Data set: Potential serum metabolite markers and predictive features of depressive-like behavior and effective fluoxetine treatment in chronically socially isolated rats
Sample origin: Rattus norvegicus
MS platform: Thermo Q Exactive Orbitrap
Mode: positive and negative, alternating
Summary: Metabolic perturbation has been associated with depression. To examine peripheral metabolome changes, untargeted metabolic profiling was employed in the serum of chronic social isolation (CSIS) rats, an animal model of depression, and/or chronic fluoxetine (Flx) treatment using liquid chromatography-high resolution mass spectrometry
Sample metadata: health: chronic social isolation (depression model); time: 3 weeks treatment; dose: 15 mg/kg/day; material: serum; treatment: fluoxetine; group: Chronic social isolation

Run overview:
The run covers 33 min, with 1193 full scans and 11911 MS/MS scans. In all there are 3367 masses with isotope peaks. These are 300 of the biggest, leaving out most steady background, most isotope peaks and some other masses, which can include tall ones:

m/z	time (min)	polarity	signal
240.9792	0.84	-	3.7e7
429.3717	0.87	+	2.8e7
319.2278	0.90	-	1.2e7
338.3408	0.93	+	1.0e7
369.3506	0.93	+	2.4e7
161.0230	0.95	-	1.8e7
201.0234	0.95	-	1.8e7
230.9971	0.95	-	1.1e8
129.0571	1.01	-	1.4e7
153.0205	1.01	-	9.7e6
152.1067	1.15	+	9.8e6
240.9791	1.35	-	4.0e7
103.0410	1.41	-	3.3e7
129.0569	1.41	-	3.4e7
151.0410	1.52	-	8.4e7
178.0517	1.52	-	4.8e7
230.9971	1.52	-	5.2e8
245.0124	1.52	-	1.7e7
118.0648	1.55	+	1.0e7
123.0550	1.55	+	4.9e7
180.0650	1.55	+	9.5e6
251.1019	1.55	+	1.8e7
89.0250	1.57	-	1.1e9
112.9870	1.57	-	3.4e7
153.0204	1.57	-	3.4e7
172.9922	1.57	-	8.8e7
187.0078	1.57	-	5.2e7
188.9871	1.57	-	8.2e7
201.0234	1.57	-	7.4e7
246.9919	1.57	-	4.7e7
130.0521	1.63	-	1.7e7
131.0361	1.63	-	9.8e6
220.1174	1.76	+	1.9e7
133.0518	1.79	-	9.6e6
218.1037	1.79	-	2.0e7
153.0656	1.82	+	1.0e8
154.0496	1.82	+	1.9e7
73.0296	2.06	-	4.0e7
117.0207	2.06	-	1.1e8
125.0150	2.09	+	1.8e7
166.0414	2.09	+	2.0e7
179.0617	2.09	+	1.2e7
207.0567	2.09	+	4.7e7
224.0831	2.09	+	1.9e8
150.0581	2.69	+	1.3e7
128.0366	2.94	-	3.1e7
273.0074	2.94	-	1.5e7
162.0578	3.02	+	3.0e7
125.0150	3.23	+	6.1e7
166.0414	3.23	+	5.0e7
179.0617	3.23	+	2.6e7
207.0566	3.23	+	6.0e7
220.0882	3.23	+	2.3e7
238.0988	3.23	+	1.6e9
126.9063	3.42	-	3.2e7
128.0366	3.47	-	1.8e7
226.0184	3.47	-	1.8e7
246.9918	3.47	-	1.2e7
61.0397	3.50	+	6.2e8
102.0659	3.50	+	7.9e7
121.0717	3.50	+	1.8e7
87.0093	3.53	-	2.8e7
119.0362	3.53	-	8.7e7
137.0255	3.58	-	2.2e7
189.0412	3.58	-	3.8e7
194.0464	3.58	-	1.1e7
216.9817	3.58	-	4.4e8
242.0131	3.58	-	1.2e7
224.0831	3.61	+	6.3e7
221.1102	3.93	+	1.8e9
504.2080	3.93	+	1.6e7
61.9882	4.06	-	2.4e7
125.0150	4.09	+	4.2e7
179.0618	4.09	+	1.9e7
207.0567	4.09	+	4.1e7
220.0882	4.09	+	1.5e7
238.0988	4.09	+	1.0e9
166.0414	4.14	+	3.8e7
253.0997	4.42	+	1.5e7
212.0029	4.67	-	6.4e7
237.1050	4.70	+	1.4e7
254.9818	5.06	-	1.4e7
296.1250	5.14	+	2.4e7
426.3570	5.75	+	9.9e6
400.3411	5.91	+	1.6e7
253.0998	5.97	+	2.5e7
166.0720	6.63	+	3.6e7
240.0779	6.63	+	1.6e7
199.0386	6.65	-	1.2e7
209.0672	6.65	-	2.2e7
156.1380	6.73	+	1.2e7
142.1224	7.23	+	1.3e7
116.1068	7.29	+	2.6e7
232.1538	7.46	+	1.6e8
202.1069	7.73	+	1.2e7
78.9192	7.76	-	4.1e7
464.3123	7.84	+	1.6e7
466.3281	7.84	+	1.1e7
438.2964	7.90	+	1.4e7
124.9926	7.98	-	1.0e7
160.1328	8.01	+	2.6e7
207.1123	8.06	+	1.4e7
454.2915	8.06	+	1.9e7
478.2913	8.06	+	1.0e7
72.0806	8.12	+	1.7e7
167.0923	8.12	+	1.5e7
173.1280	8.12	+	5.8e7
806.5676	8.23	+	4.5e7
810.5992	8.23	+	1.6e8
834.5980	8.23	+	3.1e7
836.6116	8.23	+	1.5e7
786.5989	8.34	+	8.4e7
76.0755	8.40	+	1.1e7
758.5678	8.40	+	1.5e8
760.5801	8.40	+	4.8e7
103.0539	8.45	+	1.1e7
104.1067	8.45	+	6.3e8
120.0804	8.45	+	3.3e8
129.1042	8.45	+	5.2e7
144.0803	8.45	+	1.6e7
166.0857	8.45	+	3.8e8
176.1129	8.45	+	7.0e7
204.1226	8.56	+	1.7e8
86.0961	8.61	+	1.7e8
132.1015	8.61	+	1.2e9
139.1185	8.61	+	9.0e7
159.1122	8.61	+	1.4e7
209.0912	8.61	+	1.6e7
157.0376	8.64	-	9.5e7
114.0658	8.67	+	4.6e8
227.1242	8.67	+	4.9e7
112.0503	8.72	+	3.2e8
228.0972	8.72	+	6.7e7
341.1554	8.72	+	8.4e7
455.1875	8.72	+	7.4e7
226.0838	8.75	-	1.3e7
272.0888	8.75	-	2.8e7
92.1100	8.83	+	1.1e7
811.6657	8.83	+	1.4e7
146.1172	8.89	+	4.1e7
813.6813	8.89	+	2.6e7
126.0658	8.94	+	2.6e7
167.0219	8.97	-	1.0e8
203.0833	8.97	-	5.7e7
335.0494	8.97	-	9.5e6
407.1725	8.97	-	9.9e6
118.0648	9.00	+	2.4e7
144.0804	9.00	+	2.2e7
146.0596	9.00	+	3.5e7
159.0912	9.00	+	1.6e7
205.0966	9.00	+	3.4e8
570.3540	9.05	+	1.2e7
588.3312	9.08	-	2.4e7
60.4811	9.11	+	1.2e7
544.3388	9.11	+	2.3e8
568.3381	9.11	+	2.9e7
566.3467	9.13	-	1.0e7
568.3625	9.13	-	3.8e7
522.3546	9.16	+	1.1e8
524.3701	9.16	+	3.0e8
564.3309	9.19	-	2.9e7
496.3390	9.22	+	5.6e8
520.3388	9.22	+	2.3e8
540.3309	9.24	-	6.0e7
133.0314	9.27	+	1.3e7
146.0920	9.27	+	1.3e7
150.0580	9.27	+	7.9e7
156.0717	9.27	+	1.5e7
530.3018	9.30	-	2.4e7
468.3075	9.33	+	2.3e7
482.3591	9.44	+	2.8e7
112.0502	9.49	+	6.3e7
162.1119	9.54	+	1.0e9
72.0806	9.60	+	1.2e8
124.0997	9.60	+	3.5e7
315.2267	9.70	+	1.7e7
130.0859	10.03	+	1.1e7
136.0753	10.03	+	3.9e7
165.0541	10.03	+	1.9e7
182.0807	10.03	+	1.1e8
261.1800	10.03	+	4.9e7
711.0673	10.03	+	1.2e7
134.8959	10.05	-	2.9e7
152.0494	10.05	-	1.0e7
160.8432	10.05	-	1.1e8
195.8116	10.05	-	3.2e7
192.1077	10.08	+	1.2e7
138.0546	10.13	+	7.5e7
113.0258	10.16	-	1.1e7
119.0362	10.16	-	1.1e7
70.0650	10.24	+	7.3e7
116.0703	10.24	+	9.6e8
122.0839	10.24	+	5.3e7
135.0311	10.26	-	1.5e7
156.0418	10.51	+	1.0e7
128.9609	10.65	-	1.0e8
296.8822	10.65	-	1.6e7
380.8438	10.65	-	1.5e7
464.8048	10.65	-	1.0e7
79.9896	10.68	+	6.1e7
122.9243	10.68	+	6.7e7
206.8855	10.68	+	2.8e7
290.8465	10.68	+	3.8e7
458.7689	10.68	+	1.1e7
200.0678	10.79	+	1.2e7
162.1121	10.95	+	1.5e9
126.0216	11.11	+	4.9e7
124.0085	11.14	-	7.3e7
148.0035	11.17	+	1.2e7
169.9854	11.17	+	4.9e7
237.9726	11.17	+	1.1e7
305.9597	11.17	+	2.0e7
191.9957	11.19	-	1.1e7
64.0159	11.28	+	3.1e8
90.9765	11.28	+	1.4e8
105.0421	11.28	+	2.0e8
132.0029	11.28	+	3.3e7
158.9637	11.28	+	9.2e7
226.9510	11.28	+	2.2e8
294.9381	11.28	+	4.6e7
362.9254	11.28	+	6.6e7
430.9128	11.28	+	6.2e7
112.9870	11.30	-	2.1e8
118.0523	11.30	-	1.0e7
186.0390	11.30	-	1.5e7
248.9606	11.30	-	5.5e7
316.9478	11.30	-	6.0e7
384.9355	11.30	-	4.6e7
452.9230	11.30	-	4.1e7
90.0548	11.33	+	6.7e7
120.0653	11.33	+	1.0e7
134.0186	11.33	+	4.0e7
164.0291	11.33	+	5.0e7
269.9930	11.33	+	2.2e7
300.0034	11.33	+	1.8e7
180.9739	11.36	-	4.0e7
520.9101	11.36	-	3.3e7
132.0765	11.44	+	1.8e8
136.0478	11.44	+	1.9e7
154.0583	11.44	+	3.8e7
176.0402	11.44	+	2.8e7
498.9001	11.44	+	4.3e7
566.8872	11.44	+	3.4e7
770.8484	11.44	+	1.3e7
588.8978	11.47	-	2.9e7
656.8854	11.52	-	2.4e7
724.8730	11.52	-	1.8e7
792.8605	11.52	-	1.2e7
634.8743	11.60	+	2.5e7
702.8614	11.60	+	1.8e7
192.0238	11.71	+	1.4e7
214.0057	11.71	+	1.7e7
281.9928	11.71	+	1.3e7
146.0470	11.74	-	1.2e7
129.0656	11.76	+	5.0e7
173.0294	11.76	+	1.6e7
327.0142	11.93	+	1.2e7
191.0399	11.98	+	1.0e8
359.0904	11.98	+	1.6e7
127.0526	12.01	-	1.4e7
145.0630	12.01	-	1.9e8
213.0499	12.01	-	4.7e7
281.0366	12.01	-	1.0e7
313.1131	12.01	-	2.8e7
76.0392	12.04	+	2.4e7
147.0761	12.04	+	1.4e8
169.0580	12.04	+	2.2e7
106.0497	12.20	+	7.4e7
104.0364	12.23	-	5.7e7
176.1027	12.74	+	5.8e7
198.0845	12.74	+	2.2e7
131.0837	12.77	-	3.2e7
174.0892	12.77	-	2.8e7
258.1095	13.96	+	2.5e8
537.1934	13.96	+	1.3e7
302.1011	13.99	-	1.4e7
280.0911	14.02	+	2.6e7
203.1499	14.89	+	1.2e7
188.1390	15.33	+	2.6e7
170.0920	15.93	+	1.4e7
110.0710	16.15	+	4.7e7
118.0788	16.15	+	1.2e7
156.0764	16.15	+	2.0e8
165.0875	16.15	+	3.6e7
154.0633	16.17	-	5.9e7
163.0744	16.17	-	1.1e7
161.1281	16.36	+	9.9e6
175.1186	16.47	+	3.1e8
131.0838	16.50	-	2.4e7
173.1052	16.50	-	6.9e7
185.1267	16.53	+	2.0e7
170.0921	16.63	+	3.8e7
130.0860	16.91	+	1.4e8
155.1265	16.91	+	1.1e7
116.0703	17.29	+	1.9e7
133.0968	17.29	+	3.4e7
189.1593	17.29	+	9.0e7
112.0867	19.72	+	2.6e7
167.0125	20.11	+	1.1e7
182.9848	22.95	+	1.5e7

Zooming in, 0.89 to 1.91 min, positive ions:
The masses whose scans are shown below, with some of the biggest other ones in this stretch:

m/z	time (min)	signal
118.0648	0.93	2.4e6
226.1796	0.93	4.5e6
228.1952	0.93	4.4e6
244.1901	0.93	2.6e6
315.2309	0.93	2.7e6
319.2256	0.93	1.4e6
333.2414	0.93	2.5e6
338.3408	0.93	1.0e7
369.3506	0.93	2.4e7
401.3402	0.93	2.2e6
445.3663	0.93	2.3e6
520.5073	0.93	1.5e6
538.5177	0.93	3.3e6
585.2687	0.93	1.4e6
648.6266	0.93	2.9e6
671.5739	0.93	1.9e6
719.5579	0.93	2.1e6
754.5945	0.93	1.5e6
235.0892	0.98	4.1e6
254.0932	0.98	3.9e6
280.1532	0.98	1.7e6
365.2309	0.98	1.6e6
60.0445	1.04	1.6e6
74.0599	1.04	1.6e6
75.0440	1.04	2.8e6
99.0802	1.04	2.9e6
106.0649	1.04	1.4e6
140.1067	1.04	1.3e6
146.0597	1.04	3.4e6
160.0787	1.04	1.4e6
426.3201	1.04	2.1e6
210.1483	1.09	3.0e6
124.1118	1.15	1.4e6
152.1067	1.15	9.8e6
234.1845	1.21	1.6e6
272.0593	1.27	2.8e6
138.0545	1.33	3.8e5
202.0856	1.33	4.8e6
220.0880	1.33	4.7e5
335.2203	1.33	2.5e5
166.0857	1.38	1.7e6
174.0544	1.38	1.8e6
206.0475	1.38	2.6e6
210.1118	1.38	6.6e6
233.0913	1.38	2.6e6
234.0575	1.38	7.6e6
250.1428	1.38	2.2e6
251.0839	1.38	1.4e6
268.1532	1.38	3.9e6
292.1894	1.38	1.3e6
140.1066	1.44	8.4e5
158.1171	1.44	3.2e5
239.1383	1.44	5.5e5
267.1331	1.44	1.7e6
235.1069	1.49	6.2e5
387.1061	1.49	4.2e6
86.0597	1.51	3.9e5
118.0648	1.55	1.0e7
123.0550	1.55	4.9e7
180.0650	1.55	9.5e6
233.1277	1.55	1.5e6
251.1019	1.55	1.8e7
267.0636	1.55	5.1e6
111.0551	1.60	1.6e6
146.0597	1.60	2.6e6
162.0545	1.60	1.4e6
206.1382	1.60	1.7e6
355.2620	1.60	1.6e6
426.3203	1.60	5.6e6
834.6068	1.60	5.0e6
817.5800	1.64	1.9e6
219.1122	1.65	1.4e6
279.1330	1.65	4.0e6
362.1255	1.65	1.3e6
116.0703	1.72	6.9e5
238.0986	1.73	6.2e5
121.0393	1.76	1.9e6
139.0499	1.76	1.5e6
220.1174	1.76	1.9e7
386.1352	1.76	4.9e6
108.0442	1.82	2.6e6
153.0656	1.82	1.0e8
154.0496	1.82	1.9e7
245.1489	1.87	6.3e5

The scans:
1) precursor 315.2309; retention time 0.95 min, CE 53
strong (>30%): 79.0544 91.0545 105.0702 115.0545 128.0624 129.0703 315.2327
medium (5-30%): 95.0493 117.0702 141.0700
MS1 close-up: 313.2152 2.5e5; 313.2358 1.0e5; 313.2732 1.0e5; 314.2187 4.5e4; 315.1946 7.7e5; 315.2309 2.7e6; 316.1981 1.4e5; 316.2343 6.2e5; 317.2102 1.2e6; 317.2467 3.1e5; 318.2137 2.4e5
Likely formula C21H30O2 ([M+H]+, ion C21H31O2+). (p = 0.70).
Peaks:
  315.2327 precursor
  141.0700 C11H9+ loss of C10H22O2
  129.0703 C10H9+ loss of C11H22O2
  128.0624 C10H8+•
  117.0702 C9H9+ loss of C12H22O2
  115.0545 C9H7+
  105.0702 C8H9+
  95.0493 C6H7O+
  91.0545 C7H7+
  79.0544 C6H7+

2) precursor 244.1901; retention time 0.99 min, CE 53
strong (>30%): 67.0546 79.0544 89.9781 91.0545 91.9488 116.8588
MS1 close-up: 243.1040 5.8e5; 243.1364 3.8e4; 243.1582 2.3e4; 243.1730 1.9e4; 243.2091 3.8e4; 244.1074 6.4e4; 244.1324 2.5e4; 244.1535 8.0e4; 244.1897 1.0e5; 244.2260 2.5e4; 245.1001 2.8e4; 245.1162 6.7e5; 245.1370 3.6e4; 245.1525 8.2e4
Best ion formula, uncertain: C13H26NO3+. (p = 0.77) The spectrum may be mixed.
Peaks:
  91.0545 C7H7+
  79.0544 C6H7+
  67.0546 C5H7+ loss of C8H19NO3
Ranked candidates for C13H25NO3 [M+H]+:
  OCC1(CNCC2CCCC2)CC(O)C(O)C1, p=6%
  CC12CCC(O)(C(N)(CCCO)C1)C(C)(C)O2 (in silico), p=5%
  none of these, p=89%

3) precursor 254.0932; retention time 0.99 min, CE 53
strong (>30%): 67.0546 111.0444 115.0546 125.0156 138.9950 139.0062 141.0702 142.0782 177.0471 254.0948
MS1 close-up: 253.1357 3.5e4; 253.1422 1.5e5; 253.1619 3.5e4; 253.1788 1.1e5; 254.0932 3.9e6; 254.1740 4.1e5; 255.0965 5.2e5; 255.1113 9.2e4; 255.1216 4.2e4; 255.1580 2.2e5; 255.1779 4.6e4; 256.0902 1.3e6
Likely formula C13H16ClNO2 ([M+H]+, ion C13H17ClNO2+). (p = 0.74).
Peaks:
  254.0948 precursor
  177.0471 C11H10Cl+ loss of C2H7NO2
  142.0782 C11H10+•
  141.0702 C11H9+
  138.9950 C7H4ClO+ loss of C6H13NO
  125.0156 C7H6Cl+ loss of C6H11NO2
  115.0546 C9H7+ loss of C4H10ClNO2
  111.0444 C6H7O2+ loss of C7H10ClN
  67.0546 C5H7+ loss of C8H10ClNO2
Ranked candidates for C13H16ClNO2 [M+H]+:
  Cyclohexanone, 2-(2-chlorophenyl)-6-hydroxy-2-(methylamino), CNC1(c2ccccc2Cl)CCCC(O)C1=O, p=35%
  CNC1(c2ccccc2Cl)CCC(O)CC1=O, p=12%
  none of these, p=53%

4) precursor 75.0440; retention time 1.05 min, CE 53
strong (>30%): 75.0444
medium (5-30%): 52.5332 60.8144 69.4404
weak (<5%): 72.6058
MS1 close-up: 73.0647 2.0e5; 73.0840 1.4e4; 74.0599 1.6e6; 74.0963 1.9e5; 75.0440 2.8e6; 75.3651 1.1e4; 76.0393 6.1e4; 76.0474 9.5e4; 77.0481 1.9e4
Ion formula C3H7O2+; adduct and structure open. May be an in-source fragment.

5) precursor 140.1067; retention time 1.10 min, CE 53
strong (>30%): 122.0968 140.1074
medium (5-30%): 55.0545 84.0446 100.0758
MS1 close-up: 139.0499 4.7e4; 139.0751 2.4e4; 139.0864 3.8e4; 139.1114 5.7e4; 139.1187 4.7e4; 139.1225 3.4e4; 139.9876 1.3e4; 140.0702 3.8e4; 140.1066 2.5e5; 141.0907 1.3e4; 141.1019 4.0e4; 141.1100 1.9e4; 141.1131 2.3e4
Likely formula C8H13NO ([M+H]+, ion C8H14NO+). (p = 0.74).
Peaks:
  140.1074 precursor
  122.0968 C8H12N+ loss of H2O
  100.0758 C5H10NO+ loss of C3H4
  84.0446 C4H6NO+ loss of C4H8
  55.0545 C4H7+ loss of C4H7NO

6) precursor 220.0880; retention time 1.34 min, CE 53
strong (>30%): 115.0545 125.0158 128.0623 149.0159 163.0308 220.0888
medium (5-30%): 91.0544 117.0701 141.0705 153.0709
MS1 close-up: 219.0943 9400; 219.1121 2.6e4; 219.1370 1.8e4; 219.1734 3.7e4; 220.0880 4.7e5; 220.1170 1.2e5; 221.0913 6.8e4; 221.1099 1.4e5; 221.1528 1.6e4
Ion formula C13H15ClN+; adduct and structure open. (p = 0.98). Likely class: Benzene and substituted derivatives.
Peaks:
  220.0888 precursor
  163.0308 C10H8Cl+ loss of C3H7N
  149.0159 C9H6Cl+ loss of C4H9N
  141.0705 C11H9+ loss of C2H6ClN
  128.0623 C10H8+•
  125.0158 C7H6Cl+ loss of C6H9N
  117.0701 C9H9+ loss of C4H6ClN
  115.0545 C9H7+ loss of C4H8ClN
  91.0544 C7H7+ loss of C6H8ClN

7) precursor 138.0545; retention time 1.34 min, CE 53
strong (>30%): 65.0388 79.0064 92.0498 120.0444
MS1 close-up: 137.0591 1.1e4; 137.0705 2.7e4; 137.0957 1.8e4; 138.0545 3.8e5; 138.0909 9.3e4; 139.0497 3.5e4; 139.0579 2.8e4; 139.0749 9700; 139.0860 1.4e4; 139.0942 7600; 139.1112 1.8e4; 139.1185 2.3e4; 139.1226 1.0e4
Ion formula C7H8NO2+; adduct and structure open. (p = 1.00).
Peaks:
  120.0444 C7H6NO+ loss of H2O
  92.0498 C6H6N+ loss of CH2O2
  79.0064 C4HNO+•
  65.0388 C5H5+ loss of C2H3NO2

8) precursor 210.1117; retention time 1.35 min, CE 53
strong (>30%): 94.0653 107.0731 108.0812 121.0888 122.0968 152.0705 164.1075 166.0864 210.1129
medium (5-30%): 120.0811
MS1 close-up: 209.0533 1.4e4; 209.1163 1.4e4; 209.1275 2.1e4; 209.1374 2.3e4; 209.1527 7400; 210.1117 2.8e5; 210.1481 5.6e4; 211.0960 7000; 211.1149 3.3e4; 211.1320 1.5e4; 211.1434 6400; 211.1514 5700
Likely formula C11H15NO3 ([M+H]+, ion C11H16NO3+). (p = 0.73). Likely class: Carboxylic acids and derivatives.
Peaks:
  210.1129 precursor
  166.0864 C9H12NO2+ loss of C2H4O
  164.1075 C10H14NO+ loss of CH2O2
  152.0705 C8H10NO2+ loss of C3H6O
  122.0968 C8H12N+ loss of C3H4O3
  121.0888 C8H11N+•
  120.0811 C8H10N+ loss of C3H6O3
  108.0812 C7H10N+ loss of C4H6O3
  107.0731 C7H9N+•
  94.0653 C6H8N+ loss of C5H8O3

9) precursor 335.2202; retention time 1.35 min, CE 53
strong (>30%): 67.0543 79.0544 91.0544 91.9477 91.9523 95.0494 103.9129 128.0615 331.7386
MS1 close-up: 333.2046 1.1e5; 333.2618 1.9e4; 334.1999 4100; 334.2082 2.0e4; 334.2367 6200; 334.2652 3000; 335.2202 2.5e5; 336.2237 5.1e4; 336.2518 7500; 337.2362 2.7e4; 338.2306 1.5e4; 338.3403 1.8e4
Best ion formula, uncertain: C20H31O4+. (p = 0.71).
Peaks:
  128.0615 C10H8+•
  95.0494 C6H7O+
  91.0544 C7H7+
  79.0544 C6H7+
  67.0543 C5H7+

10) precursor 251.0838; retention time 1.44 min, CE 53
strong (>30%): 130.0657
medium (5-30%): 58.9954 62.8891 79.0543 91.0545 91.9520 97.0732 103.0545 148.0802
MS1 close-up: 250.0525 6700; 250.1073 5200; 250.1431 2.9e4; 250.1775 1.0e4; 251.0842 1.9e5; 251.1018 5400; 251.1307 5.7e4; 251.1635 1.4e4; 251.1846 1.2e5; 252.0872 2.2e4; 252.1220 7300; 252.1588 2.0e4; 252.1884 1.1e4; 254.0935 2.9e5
Best ion formula, uncertain: C12H15N2O2S+. Another ion of the same compound would help confirm this. (p = 0.88) The spectrum may be mixed.
Peaks:
  130.0657 C9H8N+ loss of C3H7NO2S
  103.0545 C8H7+ loss of C4H8N2O2S
  91.0545 C7H7+ loss of C5H8N2O2S
  79.0543 C6H7+ loss of C6H8N2O2S
  58.9954 C2H3S+ loss of C10H12N2O2

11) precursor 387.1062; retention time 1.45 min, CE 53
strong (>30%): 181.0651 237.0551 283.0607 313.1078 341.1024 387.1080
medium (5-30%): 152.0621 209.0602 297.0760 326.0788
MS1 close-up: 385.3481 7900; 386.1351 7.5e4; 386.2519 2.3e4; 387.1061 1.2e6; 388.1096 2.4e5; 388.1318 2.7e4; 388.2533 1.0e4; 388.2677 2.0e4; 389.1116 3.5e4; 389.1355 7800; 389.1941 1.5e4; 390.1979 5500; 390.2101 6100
Likely formula C20H18O8 ([M+H]+, ion C20H19O8+). (p = 0.90).
Peaks:
  387.1080 precursor
  341.1024 C19H17O6+ loss of CH2O2
  326.0788 C18H14O6+•
  313.1078 C18H17O5+ loss of C2H2O3
  297.0760 C17H13O5+ loss of C3H6O3
  283.0607 C16H11O5+ loss of C4H8O3
  237.0551 C15H9O3+ loss of C5H10O5
  209.0602 C14H9O2+ loss of C6H10O6
  181.0651 C13H9O+
  152.0621 C12H8+•

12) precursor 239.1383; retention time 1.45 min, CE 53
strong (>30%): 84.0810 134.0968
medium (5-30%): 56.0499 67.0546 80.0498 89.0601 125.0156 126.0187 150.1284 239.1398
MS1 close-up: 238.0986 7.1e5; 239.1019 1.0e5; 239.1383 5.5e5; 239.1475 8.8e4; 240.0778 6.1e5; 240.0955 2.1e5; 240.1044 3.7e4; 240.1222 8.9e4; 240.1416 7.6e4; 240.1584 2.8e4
Likely formula C12H18N2O3 ([M+H]+, ion C12H19N2O3+). (p = 0.93).
Peaks:
  239.1398 precursor
  150.1284 C10H16N+ loss of C2H3NO3
  134.0968 C9H12N+ loss of C3H7NO3
  126.0187 C5H4NO3+ loss of C7H15N
  84.0810 C5H10N+ loss of C7H9NO3
  80.0498 C5H6N+ loss of C7H13NO3
  67.0546 C5H7+ loss of C7H12N2O3
  56.0499 C3H6N+ loss of C9H13NO3
Ranked candidates for C12H18N2O3 [M+H]+:
  CC(=O)NC(CCCCn1cccc1)C(=O)O (in silico), p=22%
  none of these, p=78%

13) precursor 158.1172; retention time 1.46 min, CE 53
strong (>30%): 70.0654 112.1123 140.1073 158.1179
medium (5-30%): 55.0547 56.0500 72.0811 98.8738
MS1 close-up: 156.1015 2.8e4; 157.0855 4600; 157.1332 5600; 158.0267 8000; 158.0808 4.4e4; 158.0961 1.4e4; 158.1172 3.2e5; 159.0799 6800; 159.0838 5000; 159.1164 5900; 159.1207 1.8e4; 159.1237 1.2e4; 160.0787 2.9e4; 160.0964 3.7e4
Likely formula C8H15NO2 ([M+H]+, ion C8H16NO2+). (p = 0.94).
Peaks:
  158.1179 precursor
  140.1073 C8H14NO+ loss of H2O
  112.1123 C7H14N+ loss of CH2O2
  72.0811 C4H10N+ loss of C4H6O2
  70.0654 C4H8N+ loss of C4H8O2
  56.0500 C3H6N+ loss of C5H10O2
  55.0547 C4H7+ loss of C4H9NO2

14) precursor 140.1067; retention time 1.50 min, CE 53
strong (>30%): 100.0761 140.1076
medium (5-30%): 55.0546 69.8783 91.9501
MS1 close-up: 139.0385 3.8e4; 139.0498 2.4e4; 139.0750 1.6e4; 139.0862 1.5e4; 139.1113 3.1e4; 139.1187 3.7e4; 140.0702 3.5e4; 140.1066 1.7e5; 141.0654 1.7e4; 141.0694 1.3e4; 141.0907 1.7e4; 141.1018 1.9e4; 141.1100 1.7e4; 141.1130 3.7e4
Ion formula C8H14NO+; adduct and structure open. (p = 0.97).
Peaks:
  140.1076 precursor
  100.0761 C5H10NO+ loss of C3H4
  55.0546 C4H7+ loss of C4H7NO
Ranked candidates for C8H13NO [M+H]+:
  2,4,4-trimethyl-6-methylidene-5H-1,3-oxazine, C=C1CC(C)(C)N=C(C)O1, p=6%
  2-but-3-ynyloxazinane, C#CCCN1CCCCO1, p=4%
  none of these, p=90%

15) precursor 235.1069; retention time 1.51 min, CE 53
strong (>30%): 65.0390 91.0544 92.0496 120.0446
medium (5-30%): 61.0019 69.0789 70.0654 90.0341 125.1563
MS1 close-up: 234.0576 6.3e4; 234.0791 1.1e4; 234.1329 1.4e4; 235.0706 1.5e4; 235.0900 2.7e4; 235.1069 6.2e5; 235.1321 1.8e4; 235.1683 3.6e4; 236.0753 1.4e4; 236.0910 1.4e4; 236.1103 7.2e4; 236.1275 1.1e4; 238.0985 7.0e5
Best ion formula, uncertain: C12H15N2O3+. (p = 0.60).
Peaks:
  120.0446 C7H6NO+ loss of C5H9NO2
  92.0496 C6H6N+ loss of C6H9NO3
  91.0544 C7H7+ loss of C5H8N2O3
  90.0341 C6H4N+ loss of C6H11NO3
  70.0654 C4H8N+ loss of C8H7NO3
  65.0390 C5H5+ loss of C7H10N2O3

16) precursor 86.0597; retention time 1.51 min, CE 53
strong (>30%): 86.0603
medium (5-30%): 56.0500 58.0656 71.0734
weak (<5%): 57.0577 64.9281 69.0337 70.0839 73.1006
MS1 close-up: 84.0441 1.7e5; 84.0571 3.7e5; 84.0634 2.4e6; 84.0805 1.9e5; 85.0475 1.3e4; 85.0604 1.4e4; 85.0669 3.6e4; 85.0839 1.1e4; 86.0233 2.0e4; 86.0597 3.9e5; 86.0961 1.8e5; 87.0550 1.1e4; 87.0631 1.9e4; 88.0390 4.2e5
Likely formula C4H7NO ([M+H]+, ion C4H8NO+). (p = 0.85).
Peaks:
  86.0603 precursor
  69.0337 C4H5O+ loss of NH3
  58.0656 C3H8N+ loss of CO
  56.0500 C3H6N+ loss of CH2O
Ranked candidates for C4H7NO [M+H]+:
  2-Pyrrolidinone, OC1=NCCC1, p=13%
  1-(aziridin-1-yl)ethanone, CC(=O)N1CC1, p=4%
  none of these, p=83%

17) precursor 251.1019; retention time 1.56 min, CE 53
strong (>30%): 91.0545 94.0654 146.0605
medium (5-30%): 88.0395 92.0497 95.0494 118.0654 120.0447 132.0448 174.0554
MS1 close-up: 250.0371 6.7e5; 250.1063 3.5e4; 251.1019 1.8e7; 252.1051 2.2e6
Level 3: C12H14N2O4 | [M+H]+ | CC(=O)NC(CC(=O)c1ccccc1N)C(=O)O or isomer.
Peaks:
  174.0554 C10H8NO2+ loss of C2H7NO2
  146.0605 C9H8NO+ loss of C3H7NO3
  132.0448 C8H6NO+ loss of C4H9NO3
  120.0447 C7H6NO+ loss of C5H9NO3
  95.0494 C6H7O+ loss of C6H8N2O3
  94.0654 C6H8N+ loss of C6H7NO4
  91.0545 C7H7+ loss of C5H8N2O4
  88.0395 C3H6NO2+ loss of C9H9NO2

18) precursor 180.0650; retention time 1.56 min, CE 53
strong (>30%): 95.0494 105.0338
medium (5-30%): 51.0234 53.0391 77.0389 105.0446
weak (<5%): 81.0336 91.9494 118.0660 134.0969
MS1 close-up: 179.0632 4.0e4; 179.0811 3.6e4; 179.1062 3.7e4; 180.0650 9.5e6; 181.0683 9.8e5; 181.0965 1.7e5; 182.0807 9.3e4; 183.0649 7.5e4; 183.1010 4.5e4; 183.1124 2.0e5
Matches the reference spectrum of Hippuric acid. Formula C9H9NO3, ion [M+H]+, structure O=C(O)CNC(=O)c1ccccc1.
Peaks:
  105.0338 C7H5O+ benzoyl
  95.0494 C6H7O+ loss of C3H3NO2
  77.0389 C6H5+ phenyl
  51.0234 C4H3+ loss of C5H7NO3

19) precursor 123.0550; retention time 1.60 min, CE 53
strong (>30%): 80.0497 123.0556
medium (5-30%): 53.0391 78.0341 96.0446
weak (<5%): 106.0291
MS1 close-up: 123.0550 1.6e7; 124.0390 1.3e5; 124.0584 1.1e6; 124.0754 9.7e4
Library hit: Nicotinamide; C6H6N2O; [M+H]+; c1ccncc1C(N)=O. Belongs to Organoheterocyclic compounds / Pyridines and derivatives.
Peaks:
  123.0556 precursor
  106.0291 C6H4NO+ loss of NH3
  96.0446 C5H6NO+ loss of HCN
  80.0497 C5H6N+ loss of HNCO
  78.0341 C5H4N+ loss of CH3NO
  53.0391 C4H5+ loss of C2H2N2O

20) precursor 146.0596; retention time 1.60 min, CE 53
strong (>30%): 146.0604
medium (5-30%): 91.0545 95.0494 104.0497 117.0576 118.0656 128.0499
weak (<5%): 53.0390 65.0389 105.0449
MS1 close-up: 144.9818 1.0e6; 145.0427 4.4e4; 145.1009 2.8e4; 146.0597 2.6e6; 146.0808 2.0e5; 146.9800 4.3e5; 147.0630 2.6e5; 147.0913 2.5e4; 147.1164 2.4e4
[M+H]+ of C9H7NO. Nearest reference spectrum 4-Hydroxyquinoline, O=c1cc[nH]c2ccccc12; the fit is partial, so an isomer is as likely.
Peaks:
  146.0604 precursor
  128.0499 C9H6N+ loss of H2O
  118.0656 C8H8N+ loss of CO
  117.0576 C8H7N+•
  104.0497 C7H6N+ loss of C2H2O
  91.0545 C7H7+ loss of C2HNO
  65.0389 C5H5+ loss of C4H3NO

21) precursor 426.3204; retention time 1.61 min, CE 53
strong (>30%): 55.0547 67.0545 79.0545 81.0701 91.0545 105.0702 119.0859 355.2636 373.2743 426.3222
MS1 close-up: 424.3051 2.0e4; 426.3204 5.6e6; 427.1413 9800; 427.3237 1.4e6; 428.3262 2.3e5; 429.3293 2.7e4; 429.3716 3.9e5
Formula C24H40O5, ion [M+NH4]+. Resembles cholic acid (CC(CCC(=O)O)C1CCC2C3C(O)CC4CC(O)CCC4(C)C3CC(O)C12C) but not peak for peak; possibly an isomer. (Lipids and lipid-like molecules > Steroids and steroid derivatives).
Peaks:
  426.3222 precursor
  373.2743 C24H37O3+ loss of 2 H2O + NH3
  355.2636 C24H35O2+
  119.0859 C9H11+
  105.0702 C8H9+
  91.0545 C7H7+
  81.0701 C6H9+
  79.0545 C6H7+
  67.0545 C5H7+
  55.0547 C4H7+

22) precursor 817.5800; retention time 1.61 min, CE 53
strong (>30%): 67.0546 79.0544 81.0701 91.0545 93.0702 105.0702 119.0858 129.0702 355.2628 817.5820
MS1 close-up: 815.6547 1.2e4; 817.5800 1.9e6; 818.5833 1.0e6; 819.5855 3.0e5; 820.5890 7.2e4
Ion formula C48H81O10+; adduct and structure open. (p = 0.95).
Peaks:
  817.5820 precursor
  129.0702 C10H9+
  119.0858 C9H11+
  105.0702 C8H9+
  93.0702 C7H9+
  91.0545 C7H7+
  81.0701 C6H9+
  79.0544 C6H7+
  67.0546 C5H7+
Ranked candidates for C24H40O5 [2M+H]+:
  cholic acid, CC(CCC(=O)O)C1CCC2C3C(O)CC4CC(O)CCC4(C)C3CC(O)C12C, p=17%
  1,3,12-Trihydroxycholan-24-oic acid, CC(CCC(=O)O)C1CCC2C3CCC4CC(O)CC(O)C4(C)C3CC(O)C12C, p=11%
  6a,12a-Dihydroxylithocholic acid, CC(CCC(=O)O)C1CCC2C3CC(O)C4CC(O)CCC4(C)C3CC(O)C12C, p=8%
  Cygnocholic acid, CC(CCC(=O)O)C1CC(O)C2C3C(O)CC4CC(O)CCC4(C)C3CCC12C, p=7%
  1beta,3alpha,7alpha-Trihydroxy-5beta-cholan-24-oic Acid, CC(CCC(=O)O)C1CCC2C3C(O)CC4CC(O)CC(O)C4(C)C3CCC12C, p=7%
  none of these, p=50%

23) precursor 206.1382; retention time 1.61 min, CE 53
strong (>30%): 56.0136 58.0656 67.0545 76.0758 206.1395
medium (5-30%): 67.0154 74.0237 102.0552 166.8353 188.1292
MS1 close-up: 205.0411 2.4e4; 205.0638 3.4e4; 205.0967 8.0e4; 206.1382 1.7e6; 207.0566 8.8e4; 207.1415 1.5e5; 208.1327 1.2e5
Level 3: C9H19NO4 | [M+H]+ | Dexpanthenol or isomer | CC(C)(CO)C(O)C(=O)NCCCO. Class: Lipids and lipid-like molecules > Fatty Acyls.
Peaks:
  206.1395 precursor
  188.1292 C9H18NO3+ loss of H2O
  102.0552 C4H8NO2+ loss of C5H12O2
  76.0758 C3H10NO+ loss of C6H10O3
  74.0237 C2H4NO2+ loss of C7H16O2
  67.0545 C5H7+
  58.0656 C3H8N+ loss of C6H12O4
  56.0136 C2H2NO+

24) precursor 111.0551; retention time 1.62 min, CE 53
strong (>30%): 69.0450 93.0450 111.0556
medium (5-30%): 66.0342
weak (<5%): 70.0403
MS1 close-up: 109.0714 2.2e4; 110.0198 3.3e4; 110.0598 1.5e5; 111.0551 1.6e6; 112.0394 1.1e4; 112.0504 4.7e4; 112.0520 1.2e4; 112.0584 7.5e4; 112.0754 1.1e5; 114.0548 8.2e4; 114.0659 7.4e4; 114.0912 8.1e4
Likely formula C5H6N2O ([M+H]+, ion C5H7N2O+). (p = 1.00). Likely class: Organooxygen compounds.
Peaks:
  111.0556 precursor
  93.0450 C5H5N2+ loss of H2O
  69.0450 C3H5N2+ loss of C2H2O
  66.0342 C4H4N+ loss of CH3NO
Ranked candidates for C5H6N2O [M+H]+:
  1-(1H-imidazol-5-yl)ethanone, CC(=O)c1cnc[nH]1, p=16%
  1-(1H-pyrazol-5-yl)ethanone, CC(=O)c1ccn[nH]1, p=13%
  1-(2H-imidazol-2-yl)ethanone, CC(=O)C1N=CC=N1, p=6%
  none of these, p=65%

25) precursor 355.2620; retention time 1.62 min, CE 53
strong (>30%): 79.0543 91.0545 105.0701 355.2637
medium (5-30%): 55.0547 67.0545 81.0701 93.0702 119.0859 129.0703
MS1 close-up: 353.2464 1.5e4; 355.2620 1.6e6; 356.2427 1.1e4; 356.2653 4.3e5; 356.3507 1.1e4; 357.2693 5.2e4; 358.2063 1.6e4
Ion formula C24H35O2+; adduct and structure open. (p = 0.99). Likely class: Steroids and steroid derivatives.
Peaks:
  355.2637 precursor
  129.0703 C10H9+
  119.0859 C9H11+
  105.0701 C8H9+
  93.0702 C7H9+
  91.0545 C7H7+
  81.0701 C6H9+
  79.0543 C6H7+
  67.0545 C5H7+
  55.0547 C4H7+

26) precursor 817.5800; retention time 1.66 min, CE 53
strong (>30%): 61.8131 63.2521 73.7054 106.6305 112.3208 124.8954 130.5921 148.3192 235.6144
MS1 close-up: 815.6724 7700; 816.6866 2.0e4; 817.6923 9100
Ion formula C48H81O10+; adduct and structure open. A better scan would help confirm this. Much of the strong signal is not assigned to this ion.

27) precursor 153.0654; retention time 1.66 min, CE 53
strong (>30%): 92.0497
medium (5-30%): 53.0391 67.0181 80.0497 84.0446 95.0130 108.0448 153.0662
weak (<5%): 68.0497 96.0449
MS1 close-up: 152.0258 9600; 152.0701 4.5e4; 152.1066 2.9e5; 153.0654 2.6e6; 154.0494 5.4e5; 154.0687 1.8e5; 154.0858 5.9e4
C7H8N2O2, [M+H]+, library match (level 2). SMILES Cn1ccc(=O)c(C(=N)O)c1. Compound class: Organoheterocyclic compounds / Pyridines and derivatives.
Peaks:
  153.0662 precursor
  108.0448 C6H6NO+ loss of CH3NO
  95.0130 C5H3O2+ loss of C2H6N2
  92.0497 C6H6N+ loss of CH3NO2
  84.0446 C4H6NO+ loss of C3H3NO
  80.0497 C5H6N+ loss of C2H3NO2
  68.0497 C4H6N+ loss of C3H3NO2
  67.0181 C4H3O+ loss of C3H6N2O
  53.0391 C4H5+ loss of C3H4N2O2

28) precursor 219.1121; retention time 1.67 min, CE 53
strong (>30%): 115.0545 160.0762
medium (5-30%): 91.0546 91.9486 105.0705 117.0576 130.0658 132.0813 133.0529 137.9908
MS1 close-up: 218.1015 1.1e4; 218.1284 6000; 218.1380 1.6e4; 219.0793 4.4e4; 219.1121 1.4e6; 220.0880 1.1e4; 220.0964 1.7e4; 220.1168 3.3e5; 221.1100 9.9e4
C12H14N2O2, [M+H]+: N-Acetylserotonin or an isomer (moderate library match). CC(=O)NCCc1c[nH]c2ccc(O)cc12.
Peaks:
  160.0762 C10H10NO+ loss of C2H5NO
  132.0813 C9H10N+ loss of C3H5NO2
  117.0576 C8H7N+•
  115.0545 C9H7+ loss of C3H8N2O2
  105.0705 C8H9+ loss of C4H6N2O2

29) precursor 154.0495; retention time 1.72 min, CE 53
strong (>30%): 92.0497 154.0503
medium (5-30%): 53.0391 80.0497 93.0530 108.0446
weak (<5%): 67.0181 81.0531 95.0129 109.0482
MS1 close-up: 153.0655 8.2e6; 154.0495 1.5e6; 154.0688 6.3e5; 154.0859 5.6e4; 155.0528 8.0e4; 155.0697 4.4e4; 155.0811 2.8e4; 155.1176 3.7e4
Likely formula C7H7NO3 ([M+H]+, ion C7H8NO3+). (p = 0.99). Likely class: Pyridines and derivatives.
Peaks:
  154.0503 precursor
  108.0446 C6H6NO+ loss of CH2O2
  95.0129 C5H3O2+ loss of C2H5NO
  92.0497 C6H6N+ loss of CH2O3
  80.0497 C5H6N+ loss of C2H2O3
  67.0181 C4H3O+ loss of C3H5NO2
  53.0391 C4H5+ loss of C3H3NO3
Ranked candidates for C7H7NO3 [M+H]+:
  1-methyl-4-oxopyridine-3-carboxylic acid, Cn1ccc(=O)c(C(=O)O)c1, p=24%
  4-Hydroxy-6-methylnicotinic acid, Cc1cc(=O)c(C(=O)O)c[nH]1, p=6%
  none of these, p=70%

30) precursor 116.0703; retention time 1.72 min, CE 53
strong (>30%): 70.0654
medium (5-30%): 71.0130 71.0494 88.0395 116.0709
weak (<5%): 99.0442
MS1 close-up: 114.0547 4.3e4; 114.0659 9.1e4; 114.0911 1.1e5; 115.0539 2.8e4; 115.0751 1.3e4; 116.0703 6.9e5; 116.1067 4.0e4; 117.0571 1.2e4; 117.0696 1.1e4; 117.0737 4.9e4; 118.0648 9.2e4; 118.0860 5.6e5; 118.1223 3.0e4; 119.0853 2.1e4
Likely formula C5H9NO2 ([M+H]+, ion C5H10NO2+). (p = 0.81).
Peaks:
  116.0709 precursor
  99.0442 C5H7O2+ loss of NH3
  88.0395 C3H6NO2+ loss of C2H4
  71.0494 C4H7O+ loss of CH3NO
  71.0130 C3H3O2+ loss of C2H7N
  70.0654 C4H8N+ loss of CH2O2
Ranked candidates for C5H9NO2 [M+H]+:
  4-aminopent-4-enoic acid, C=C(N)CCC(=O)O, p=10%
  6-aminooxan-2-one, NC1CCCC(=O)O1, p=4%
  Proline, O=C(O)C1CCCN1, p=3%
  none of these, p=83%

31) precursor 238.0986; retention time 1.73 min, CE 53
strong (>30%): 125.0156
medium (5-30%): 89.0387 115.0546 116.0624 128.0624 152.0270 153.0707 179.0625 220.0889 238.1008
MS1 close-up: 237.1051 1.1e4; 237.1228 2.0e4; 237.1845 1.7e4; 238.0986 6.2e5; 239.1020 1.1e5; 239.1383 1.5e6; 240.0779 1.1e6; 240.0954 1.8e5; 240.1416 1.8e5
Ion formula C13H17ClNO+; adduct and structure open. (p = 1.00). Likely class: Benzene and substituted derivatives.
Peaks:
  238.1008 precursor
  220.0889 C13H15ClN+ loss of H2O
  179.0625 C11H12Cl+ loss of C2H5NO
  152.0270 C8H7ClN+ loss of C5H10O
  128.0624 C10H8+•
  125.0156 C7H6Cl+ loss of C6H11NO
  115.0546 C9H7+ loss of C4H10ClNO
  89.0387 C7H5+ loss of C6H12ClNO

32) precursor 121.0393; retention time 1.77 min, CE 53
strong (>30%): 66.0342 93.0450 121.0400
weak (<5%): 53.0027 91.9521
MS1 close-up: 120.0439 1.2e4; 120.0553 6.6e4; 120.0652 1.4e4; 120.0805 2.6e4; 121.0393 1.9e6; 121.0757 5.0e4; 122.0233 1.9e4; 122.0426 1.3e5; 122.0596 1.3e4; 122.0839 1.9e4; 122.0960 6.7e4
Ion formula C6H5N2O+; adduct and structure open. (p = 0.99).
Peaks:
  121.0400 precursor
  93.0450 C5H5N2+ loss of CO
  66.0342 C4H4N+ loss of C2HNO

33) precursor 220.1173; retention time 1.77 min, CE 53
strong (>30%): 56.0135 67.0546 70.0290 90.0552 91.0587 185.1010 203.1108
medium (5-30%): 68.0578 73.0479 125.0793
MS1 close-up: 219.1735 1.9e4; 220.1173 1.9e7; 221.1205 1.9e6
[M+H]+ of C9H17NO5, probably pantothenic acid, CC(C)(CO)C(O)C(=O)NCCC(=O)O. (p = 0.79).
Peaks:
  90.0552 C3H8NO2+ loss of C6H10O3
  70.0290 C3H4NO+ loss of C6H14O4
  67.0546 C5H7+ loss of C4H11NO5
  56.0135 C2H2NO+ loss of C7H16O4
Ranked candidates for C9H17NO5 [M+H]+:
  pantothenic acid, CC(C)(CO)C(O)C(=O)NCCC(=O)O, p=79%
  3-[(2,4-dihydroxy-4-methylpentanoyl)amino]propanoic acid, CC(C)(O)CC(O)C(=O)NCCC(=O)O, p=3%
  none of these, p=18%

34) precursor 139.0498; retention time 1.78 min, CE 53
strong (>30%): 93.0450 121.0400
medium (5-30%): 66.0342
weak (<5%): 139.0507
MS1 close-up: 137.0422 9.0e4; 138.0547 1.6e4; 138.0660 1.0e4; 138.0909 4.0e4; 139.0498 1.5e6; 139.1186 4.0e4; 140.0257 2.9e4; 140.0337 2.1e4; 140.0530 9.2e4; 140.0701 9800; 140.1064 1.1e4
[M+H]+ of C6H6N2O2; probably Urocanic acid, O=C(O)C=Cc1cnc[nH]1 or a near isomer. (p = 0.72). Likely class: Azoles.
Peaks:
  139.0507 precursor
  121.0400 C6H5N2O+ loss of H2O
  93.0450 C5H5N2+ loss of CH2O2
  66.0342 C4H4N+ loss of C2H3NO2
Ranked candidates for C6H6N2O2 [M+H]+:
  Urocanic acid, O=C(O)C=Cc1cnc[nH]1, p=39%
  none of these, p=61%

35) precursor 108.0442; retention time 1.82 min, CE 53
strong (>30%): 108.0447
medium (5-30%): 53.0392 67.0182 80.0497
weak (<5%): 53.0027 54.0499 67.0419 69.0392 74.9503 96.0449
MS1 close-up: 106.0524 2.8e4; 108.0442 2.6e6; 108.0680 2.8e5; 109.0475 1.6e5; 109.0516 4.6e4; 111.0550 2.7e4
Appears at about the same time as scan 27, whose fragments include this mass, so it may be a piece broken off in the ion source. From this scan alone: Ion formula C6H6NO+; adduct and structure open. May be an in-source fragment. (p = 0.99).
Peaks:
  108.0447 precursor
  80.0497 C5H6N+ loss of CO
  67.0182 C4H3O+ loss of C2H3N
  53.0392 C4H5+ loss of C2HNO
  53.0027 C3HO+ loss of C3H5N

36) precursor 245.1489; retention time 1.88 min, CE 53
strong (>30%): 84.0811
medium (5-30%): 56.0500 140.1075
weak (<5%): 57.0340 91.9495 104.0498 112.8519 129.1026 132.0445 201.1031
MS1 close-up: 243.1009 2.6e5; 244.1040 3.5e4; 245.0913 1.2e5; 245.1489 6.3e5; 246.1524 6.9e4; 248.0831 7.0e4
Likely formula C11H20N2O4 ([M+H]+, ion C11H21N2O4+). (p = 0.96). Likely class: Carboxylic acids and derivatives.
Peaks:
  140.1075 C8H14NO+ loss of C3H7NO3
  132.0445 C8H6NO+
  84.0811 C5H10N+ loss of C6H11NO4
  56.0500 C3H6N+ loss of C8H15NO4
Ranked candidates for C11H20N2O4 [M+H]+:
  2-acetamido-6-(propanoylamino)hexanoic acid, CCC(=O)NCCCCC(NC(C)=O)C(=O)O (in silico), p=22%
  none of these, p=78%

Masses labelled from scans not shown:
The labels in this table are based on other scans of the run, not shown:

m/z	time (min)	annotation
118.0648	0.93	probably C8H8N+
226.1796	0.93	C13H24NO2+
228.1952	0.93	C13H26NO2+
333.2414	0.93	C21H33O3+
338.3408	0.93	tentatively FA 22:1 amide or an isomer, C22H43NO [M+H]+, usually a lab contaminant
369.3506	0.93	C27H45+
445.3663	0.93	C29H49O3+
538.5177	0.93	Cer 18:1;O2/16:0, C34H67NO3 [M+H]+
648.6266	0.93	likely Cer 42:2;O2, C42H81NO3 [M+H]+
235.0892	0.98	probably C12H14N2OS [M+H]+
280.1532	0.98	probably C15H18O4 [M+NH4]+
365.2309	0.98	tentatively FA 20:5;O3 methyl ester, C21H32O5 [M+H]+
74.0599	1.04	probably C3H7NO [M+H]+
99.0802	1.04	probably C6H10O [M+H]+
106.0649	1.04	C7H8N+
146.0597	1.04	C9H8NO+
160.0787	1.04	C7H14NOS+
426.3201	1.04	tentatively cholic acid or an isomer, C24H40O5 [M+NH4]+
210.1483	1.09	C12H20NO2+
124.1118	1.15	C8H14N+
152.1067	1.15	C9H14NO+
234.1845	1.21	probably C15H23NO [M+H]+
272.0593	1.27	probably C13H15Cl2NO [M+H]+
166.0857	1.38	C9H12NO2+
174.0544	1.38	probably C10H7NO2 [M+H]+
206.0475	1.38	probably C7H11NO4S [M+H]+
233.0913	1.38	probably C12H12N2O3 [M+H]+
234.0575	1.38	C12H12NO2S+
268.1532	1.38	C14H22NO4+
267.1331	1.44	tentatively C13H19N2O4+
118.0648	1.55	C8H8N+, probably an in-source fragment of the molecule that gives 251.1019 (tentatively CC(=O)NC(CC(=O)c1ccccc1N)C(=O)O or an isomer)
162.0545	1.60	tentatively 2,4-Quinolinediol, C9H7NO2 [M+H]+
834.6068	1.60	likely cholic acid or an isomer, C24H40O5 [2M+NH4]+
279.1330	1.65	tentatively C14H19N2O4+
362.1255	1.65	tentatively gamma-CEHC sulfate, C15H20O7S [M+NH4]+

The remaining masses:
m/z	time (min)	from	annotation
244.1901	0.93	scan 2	tentatively C13H26NO3+ (the spectrum may be mixed)
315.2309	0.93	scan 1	probably C21H30O2 [M+H]+
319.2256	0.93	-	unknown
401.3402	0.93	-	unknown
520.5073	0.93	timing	probably [M+H-H2O]+ of the molecule that gives 538.5177 (Cer 18:1;O2/16:0)
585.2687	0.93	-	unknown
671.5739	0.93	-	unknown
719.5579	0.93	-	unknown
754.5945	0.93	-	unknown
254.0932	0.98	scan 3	probably C13H16ClNO2 [M+H]+
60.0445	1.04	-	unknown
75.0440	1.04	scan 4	probably C3H7O2+
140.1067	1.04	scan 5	probably C8H13NO [M+H]+
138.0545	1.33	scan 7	C7H8NO2+
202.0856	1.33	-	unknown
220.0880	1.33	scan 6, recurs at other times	C13H15ClN+ (perhaps background, or a peak's tail)
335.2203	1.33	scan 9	tentatively C20H31O4+
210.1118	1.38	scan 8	probably C11H15NO3 [M+H]+
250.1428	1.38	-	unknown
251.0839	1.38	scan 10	tentatively C12H15N2O2S+ (the spectrum may be mixed)
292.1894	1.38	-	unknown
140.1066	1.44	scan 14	C8H14NO+
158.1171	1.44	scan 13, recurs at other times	probably C8H15NO2 [M+H]+ (perhaps background, or a peak's tail)
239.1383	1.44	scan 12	probably C12H18N2O3 [M+H]+
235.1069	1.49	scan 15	tentatively C12H15N2O3+
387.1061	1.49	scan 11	probably C20H18O8 [M+H]+
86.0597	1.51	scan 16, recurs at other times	probably C4H7NO [M+H]+ (perhaps background, or a peak's tail)
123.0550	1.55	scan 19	putatively Nicotinamide, C6H6N2O [M+H]+
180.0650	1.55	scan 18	putatively Hippuric acid, C9H9NO3 [M+H]+
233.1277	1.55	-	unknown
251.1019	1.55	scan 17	tentatively CC(=O)NC(CC(=O)c1ccccc1N)C(=O)O or an isomer, C12H14N2O4 [M+H]+
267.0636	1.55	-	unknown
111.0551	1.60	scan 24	probably C5H6N2O [M+H]+
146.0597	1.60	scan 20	tentatively 4-Hydroxyquinoline or an isomer, C9H7NO [M+H]+
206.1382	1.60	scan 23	tentatively Dexpanthenol or an isomer, C9H19NO4 [M+H]+
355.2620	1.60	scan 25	C24H35O2+
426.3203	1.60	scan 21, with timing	probably [M+NH4]+ of the molecule that gives 834.6068 (likely cholic acid or an isomer)
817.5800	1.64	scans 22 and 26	C48H81O10+
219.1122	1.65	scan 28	tentatively N-Acetylserotonin or an isomer, C12H14N2O2 [M+H]+
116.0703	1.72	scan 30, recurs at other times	probably C5H9NO2 [M+H]+ (perhaps background, or a peak's tail)
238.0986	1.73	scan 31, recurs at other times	C13H17ClNO+ (perhaps background, or a peak's tail)
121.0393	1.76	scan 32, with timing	probably [M+H-H2O]+ of the molecule that gives 139.0499 (likely Urocanic acid or an isomer)
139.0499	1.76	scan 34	likely Urocanic acid or an isomer, C6H6N2O2 [M+H]+
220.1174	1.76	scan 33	likely pantothenic acid, C9H17NO5 [M+H]+
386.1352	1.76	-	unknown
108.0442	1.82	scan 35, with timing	C6H6NO+, probably an in-source fragment of the molecule that gives 153.0656 (putatively Cn1ccc(=O)c(C(=N)O)c1)
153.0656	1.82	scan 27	putatively Cn1ccc(=O)c(C(=N)O)c1, C7H8N2O2 [M+H]+
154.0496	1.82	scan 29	probably C7H7NO3 [M+H]+
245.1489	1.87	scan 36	probably C11H20N2O4 [M+H]+

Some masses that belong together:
- At 0.93 min, 2 masses probably come from one molecule, Cer 18:1;O2/16:0 (C34H67NO3): 538.5177 [M+H]+ and 520.5073 [M+H-H2O]+.
- At 1.55 min, 2 masses probably come from one molecule, tentatively CC(=O)NC(CC(=O)c1ccccc1N)C(=O)O or an isomer (C12H14N2O4): 251.1019 [M+H]+ and 118.0648 fragment.
- At 1.60 min, 2 masses probably come from one molecule, likely cholic acid or an isomer (C24H40O5): 834.6068 [2M+NH4]+ and 426.3203 [M+NH4]+.
- At 1.76 min, 2 masses probably come from one molecule, likely Urocanic acid or an isomer (C6H6N2O2): 139.0499 [M+H]+ and 121.0393 [M+H-H2O]+.
- At 1.82 min, 2 masses probably come from one molecule, putatively Cn1ccc(=O)c(C(=N)O)c1 (C7H8N2O2): 153.0656 [M+H]+ and 108.0442 fragment.